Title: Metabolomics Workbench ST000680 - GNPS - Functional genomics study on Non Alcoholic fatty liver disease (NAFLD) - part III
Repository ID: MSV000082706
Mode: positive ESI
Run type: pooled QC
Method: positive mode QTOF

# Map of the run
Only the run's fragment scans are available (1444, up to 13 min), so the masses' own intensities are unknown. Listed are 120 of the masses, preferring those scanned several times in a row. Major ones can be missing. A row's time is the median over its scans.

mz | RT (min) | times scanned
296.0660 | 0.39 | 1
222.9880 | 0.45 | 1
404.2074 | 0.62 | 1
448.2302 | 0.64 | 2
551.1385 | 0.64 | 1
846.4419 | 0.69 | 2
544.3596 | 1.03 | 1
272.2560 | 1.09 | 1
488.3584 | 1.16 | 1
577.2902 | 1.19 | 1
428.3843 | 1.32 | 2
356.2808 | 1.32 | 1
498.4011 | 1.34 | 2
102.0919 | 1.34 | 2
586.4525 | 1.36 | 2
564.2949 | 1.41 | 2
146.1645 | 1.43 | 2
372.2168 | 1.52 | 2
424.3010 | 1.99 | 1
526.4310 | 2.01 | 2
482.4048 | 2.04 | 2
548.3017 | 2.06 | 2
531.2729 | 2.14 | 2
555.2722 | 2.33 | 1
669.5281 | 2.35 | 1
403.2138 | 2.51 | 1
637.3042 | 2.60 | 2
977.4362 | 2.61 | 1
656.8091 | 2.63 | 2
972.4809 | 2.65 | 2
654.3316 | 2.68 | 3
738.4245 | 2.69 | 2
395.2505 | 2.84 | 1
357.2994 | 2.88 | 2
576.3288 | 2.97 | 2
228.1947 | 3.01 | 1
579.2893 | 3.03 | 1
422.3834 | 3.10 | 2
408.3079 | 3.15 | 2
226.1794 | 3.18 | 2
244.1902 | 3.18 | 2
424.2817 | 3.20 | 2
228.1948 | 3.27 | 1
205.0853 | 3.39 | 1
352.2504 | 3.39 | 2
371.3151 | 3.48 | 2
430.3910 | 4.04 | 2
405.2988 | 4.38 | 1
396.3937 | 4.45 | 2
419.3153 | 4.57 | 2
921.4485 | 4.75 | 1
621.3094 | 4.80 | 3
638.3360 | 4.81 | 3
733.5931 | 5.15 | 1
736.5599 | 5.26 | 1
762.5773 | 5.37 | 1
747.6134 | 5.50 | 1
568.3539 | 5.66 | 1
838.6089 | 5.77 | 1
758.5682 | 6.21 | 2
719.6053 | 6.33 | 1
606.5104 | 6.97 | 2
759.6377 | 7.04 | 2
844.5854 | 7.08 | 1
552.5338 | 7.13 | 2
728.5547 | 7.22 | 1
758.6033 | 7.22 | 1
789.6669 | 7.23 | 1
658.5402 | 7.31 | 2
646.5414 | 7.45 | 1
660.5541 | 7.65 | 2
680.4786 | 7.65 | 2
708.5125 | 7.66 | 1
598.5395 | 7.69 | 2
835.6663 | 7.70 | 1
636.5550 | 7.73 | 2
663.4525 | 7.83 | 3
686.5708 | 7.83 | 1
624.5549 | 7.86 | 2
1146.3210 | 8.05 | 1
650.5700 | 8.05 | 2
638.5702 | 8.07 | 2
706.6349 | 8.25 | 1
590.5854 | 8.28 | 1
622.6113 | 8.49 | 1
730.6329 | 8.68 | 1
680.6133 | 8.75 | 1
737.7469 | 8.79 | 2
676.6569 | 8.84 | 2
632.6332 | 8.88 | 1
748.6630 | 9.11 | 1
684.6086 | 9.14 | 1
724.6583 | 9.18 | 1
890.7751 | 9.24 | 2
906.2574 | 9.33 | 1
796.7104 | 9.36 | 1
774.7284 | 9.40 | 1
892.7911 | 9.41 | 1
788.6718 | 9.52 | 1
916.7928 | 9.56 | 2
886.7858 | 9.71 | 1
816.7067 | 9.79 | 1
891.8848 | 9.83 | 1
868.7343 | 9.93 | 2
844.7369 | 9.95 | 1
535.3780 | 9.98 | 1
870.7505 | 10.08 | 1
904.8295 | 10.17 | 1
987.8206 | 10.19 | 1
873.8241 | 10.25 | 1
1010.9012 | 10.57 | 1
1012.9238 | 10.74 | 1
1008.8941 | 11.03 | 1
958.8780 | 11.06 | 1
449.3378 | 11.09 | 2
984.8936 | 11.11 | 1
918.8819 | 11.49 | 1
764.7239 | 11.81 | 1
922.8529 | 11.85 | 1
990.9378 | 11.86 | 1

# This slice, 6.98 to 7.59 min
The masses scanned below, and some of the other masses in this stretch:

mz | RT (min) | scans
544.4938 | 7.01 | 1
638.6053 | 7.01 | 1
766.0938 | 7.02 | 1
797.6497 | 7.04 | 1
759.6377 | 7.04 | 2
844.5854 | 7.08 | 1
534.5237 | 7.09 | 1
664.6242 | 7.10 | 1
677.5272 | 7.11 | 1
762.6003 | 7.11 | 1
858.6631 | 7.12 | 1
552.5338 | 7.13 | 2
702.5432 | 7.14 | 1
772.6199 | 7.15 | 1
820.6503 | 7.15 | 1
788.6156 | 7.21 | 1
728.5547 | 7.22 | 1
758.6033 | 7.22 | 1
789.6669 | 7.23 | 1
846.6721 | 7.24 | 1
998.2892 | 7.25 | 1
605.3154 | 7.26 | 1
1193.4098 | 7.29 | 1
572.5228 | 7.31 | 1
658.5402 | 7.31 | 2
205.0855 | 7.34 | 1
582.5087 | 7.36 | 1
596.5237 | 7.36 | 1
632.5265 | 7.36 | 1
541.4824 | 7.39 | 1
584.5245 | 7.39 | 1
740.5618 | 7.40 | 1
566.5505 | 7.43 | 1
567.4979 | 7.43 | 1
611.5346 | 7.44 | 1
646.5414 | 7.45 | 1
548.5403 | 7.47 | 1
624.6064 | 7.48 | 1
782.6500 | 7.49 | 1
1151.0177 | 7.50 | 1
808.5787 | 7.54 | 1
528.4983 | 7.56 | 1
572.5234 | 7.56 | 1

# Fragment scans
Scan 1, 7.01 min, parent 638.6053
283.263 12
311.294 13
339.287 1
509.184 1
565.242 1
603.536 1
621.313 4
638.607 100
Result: Ion formula probably C40H80NO4+.
Peak assignments:
638.607: C40H80NO4+ precursor
311.294: C20H39O2+
283.263: C18H35O2+

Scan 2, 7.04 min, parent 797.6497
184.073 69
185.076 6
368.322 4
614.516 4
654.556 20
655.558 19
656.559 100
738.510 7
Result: Ion formula probably C46H90N2O6P+.
Peak assignments:
654.556: C39H77NO4P+
184.073: C5H15NO4P+

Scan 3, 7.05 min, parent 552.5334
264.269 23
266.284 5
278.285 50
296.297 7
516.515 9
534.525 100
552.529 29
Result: Likely formula C35H69NO3 ([M+H]+, ion C35H70NO3+). Likely class: Sphingolipids.
Peak assignments:
552.529: C35H70NO3+ precursor
534.525: C35H68NO2+ loss of H2O
516.515: C35H66NO+ loss of 2 H2O
296.297: C19H38NO+
278.285: C19H36N+
266.284: C18H36N+
264.269: C18H34N+

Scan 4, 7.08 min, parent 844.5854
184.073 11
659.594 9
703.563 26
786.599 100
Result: Ion formula probably C49H83NO8P+.

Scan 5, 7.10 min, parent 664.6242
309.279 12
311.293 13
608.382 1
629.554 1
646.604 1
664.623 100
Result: Likely formula C42H82NO4 ([M]+, ion C42H82NO4+). Likely class: Fatty Acyls.
Structure candidates for C42H82NO4 [M]+, most likely first:
14% CCCCCCCCC=CCCCCCCCC(=O)OCC[N+](C)(C)CCOC(=O)CCCCCCCCCCCCCCCCC (in silico)
86% other
Peak assignments:
664.623: C42H82NO4+ precursor
311.293: C20H39O2+
309.279: C20H37O2+

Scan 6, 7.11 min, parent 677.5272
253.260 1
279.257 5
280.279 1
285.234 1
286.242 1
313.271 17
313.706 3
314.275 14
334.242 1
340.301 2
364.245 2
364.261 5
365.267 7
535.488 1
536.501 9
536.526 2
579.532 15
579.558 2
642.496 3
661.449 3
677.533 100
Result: Ion formula probably C37H75NO7P+. The selected precursor is its M+1 isotope peak.

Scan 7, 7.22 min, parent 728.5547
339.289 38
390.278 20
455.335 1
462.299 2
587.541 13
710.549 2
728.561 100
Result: Tentatively the lipid PE O-36:3 (C41H78NO7P, [M+H]+).
Peak assignments:
728.561: C41H79NO7P+ precursor
710.549: C41H77NO6P+ loss of H2O
587.541: C39H71O3+
462.299: C23H45NO6P+
339.289: C21H39O3+

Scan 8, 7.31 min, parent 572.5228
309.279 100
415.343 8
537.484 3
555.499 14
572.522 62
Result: Likely formula C34H66O5 ([M+NH4]+, ion C34H70NO5+). Likely class: Fatty Acyls.
Structure candidates for C34H66O5 [M+NH4]+, most likely first:
20% CCCCCCCCC=CCCCCCCCC(=O)OCCOCCOCCOCCCCCCCCCC (in silico)
80% other
Peak assignments:
572.522: C34H70NO5+ precursor
555.499: C34H67O5+ loss of NH3
415.343: C24H47O5+
309.279: C20H37O2+

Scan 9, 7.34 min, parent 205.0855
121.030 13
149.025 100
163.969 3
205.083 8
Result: Ion formula C12H13O3+; adduct and structure open. A better scan would help confirm this. Much of the strong signal is not assigned to this ion.

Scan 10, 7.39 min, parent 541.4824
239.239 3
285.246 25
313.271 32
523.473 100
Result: Ion formula probably C33H65O5+. Another ion of the same compound would help confirm this.
Peak assignments:
523.473: C33H63O4+ loss of H2O

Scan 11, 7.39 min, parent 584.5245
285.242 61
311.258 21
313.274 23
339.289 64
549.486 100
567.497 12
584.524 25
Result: Fragments are those of a diacylglycerol. Mass fits DG 32:1, C35H66O5, as [M+NH4]+.
Peak assignments:
584.524: C35H70NO5+ precursor
567.497: C35H67O5+ loss of NH3
549.486: C35H65O4+ loss of H2O + NH3
339.289: C21H39O3+
313.274: C19H37O3+
311.258: C19H35O3+
285.242: C17H33O3+

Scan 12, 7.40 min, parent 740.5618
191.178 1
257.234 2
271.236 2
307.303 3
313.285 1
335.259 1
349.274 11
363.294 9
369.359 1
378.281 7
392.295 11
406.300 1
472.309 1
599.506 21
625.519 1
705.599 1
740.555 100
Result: Ion formula probably C42H79NO7P+.
Peak assignments:
740.555: C42H79NO7P+ precursor
599.506: C39H67O4+
378.281: C26H36NO+
363.294: C26H37N+•
349.274: C22H37O3+
335.259: C21H35O3+

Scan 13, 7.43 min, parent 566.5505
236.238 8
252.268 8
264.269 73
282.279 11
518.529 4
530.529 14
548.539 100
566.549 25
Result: Level 3: Cer 18:1;O2/18:0 | C36H71NO3 | [M+H]+.
Peak assignments:
566.549: C36H72NO3+ precursor
548.539: C36H70NO2+ loss of H2O
530.529: C36H68NO+ loss of 2 H2O
518.529: C35H68NO+ loss of CH4O2
282.279: C18H36NO+
264.269: C18H34N+
252.268: C17H34N+
236.238: C16H30N+

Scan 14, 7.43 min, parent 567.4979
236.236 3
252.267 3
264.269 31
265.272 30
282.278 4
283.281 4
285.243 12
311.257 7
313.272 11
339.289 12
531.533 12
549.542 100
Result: Appears at about the same time as scan 11, and together they fit one molecule, C35H66O5, as [M+NH4]+ there and [M+H]+ here. The ion is then C35H67O5+.

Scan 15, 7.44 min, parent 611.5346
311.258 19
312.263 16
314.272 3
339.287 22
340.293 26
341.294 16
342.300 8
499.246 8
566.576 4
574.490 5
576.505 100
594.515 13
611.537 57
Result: Ion formula probably C36H71N2O5+.

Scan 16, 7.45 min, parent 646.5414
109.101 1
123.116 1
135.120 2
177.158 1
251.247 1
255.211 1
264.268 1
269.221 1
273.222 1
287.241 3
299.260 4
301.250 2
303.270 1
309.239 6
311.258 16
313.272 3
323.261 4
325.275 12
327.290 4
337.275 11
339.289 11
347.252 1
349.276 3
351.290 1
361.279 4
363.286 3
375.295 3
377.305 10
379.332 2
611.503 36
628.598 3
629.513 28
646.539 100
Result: Likely formula C40H68O5 ([M+NH4]+, ion C40H72NO5+). Likely class: Glycerolipids.
Peak assignments:
646.539: C40H72NO5+ precursor
629.513: C40H69O5+ loss of NH3
611.503: C40H67O4+ loss of H2O + NH3
377.305: C24H41O3+
339.289: C21H39O3+
337.275: C21H37O3+
327.290: C20H39O3+
325.275: C20H37O3+
323.261: C23H33N+•
313.272: C19H37O3+
311.258: C19H35O3+
301.250: C21H33O+
299.260: C21H33N+•
123.116: C9H15+

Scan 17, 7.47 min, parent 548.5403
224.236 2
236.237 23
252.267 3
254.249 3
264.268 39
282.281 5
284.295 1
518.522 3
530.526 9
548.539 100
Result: Appears at about the same time as scan 13, and together they fit one molecule, C36H71NO3, as [M+H]+ there and [M+H-H2O]+ here. The ion is then C36H70NO2+.
Peak assignments:
548.539: C36H70NO2+ precursor
530.526: C36H68NO+ loss of H2O
282.281: C18H36NO+
264.268: C18H34N+
254.249: C16H32NO+
252.267: C17H34N+
236.237: C16H30N+
224.236: C15H30N+

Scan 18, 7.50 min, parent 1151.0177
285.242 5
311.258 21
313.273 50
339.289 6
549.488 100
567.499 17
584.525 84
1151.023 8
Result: Ion formula C70H136NO10+; adduct and structure open. Another ion of the same compound would help confirm this. Much of the strong signal is not assigned to this ion.

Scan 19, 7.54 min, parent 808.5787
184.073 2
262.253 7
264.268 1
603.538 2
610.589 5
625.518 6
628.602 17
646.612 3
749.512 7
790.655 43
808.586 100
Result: Ion formula probably C44H84NNaO8P+.

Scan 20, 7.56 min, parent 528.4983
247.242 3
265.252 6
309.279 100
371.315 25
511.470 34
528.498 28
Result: Likely formula C32H62O4 ([M+NH4]+, ion C32H66NO4+). Much of the strong signal is not assigned to this ion.

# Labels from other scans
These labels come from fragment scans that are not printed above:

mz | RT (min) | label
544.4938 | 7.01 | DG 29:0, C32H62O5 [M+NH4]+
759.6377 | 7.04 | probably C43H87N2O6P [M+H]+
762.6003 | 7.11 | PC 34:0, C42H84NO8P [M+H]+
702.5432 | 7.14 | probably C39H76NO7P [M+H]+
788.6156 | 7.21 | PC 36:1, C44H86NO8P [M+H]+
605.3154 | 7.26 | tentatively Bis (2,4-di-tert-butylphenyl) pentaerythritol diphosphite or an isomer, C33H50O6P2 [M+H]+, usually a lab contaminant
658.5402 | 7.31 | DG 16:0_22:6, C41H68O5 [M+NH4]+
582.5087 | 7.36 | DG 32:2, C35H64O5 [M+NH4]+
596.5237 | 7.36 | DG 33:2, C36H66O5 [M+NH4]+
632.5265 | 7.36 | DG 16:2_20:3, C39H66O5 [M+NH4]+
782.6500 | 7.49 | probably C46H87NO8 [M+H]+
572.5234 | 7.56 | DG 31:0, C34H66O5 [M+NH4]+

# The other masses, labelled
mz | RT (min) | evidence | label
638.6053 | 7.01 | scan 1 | tentatively C40H80NO4+
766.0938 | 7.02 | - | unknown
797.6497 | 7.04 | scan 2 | tentatively C46H90N2O6P+
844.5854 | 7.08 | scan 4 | tentatively C49H83NO8P+
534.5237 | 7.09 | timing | probably [M+H-H2O]+ of the molecule that gives 552.5338 (C35H69NO3)
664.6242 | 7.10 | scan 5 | probably C42H82NO4 [M]+
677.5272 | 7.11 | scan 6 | perhaps an isotope peak of C37H75NO7P+
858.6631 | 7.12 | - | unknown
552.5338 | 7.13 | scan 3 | probably C35H69NO3 [M+H]+
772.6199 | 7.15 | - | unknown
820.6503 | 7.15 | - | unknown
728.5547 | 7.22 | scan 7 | tentatively PE O-36:3, C41H78NO7P [M+H]+
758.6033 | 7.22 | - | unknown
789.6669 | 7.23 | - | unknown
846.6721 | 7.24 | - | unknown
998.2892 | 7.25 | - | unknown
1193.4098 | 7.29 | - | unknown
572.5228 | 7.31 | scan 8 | probably C34H66O5 [M+NH4]+
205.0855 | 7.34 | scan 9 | probably C12H13O3+ (the spectrum may be mixed)
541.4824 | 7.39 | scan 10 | tentatively C33H65O5+
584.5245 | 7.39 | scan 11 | DG 32:1, C35H66O5 [M+NH4]+
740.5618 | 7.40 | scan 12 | tentatively C42H79NO7P+
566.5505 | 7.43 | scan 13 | Cer 18:1;O2/18:0, C36H71NO3 [M+H]+
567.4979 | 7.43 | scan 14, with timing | probably [M+H]+ of the molecule that gives 584.5245 (DG 32:1)
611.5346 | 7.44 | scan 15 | tentatively C36H71N2O5+
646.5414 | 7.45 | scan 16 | probably C40H68O5 [M+NH4]+
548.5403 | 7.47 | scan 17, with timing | probably [M+H-H2O]+ of the molecule that gives 566.5505 (Cer 18:1;O2/18:0)
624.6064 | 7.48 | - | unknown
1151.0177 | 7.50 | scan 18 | probably C70H136NO10+ (the spectrum may be mixed)
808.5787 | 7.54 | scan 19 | tentatively C44H84NNaO8P+
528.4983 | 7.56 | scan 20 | probably C32H62O4 [M+NH4]+ (the spectrum may be mixed)

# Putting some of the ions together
- At 7.13 min, 2 masses probably come from one molecule, C35H69NO3: 552.5338 [M+H]+ and 534.5237 [M+H-H2O]+.
- At 7.39 min, 2 masses probably come from one molecule, DG 32:1 (C35H66O5): 584.5245 [M+NH4]+ and 567.4979 [M+H]+.
- At 7.43 min, 2 masses probably come from one molecule, Cer 18:1;O2/18:0 (C36H71NO3): 566.5505 [M+H]+ and 548.5403 [M+H-H2O]+.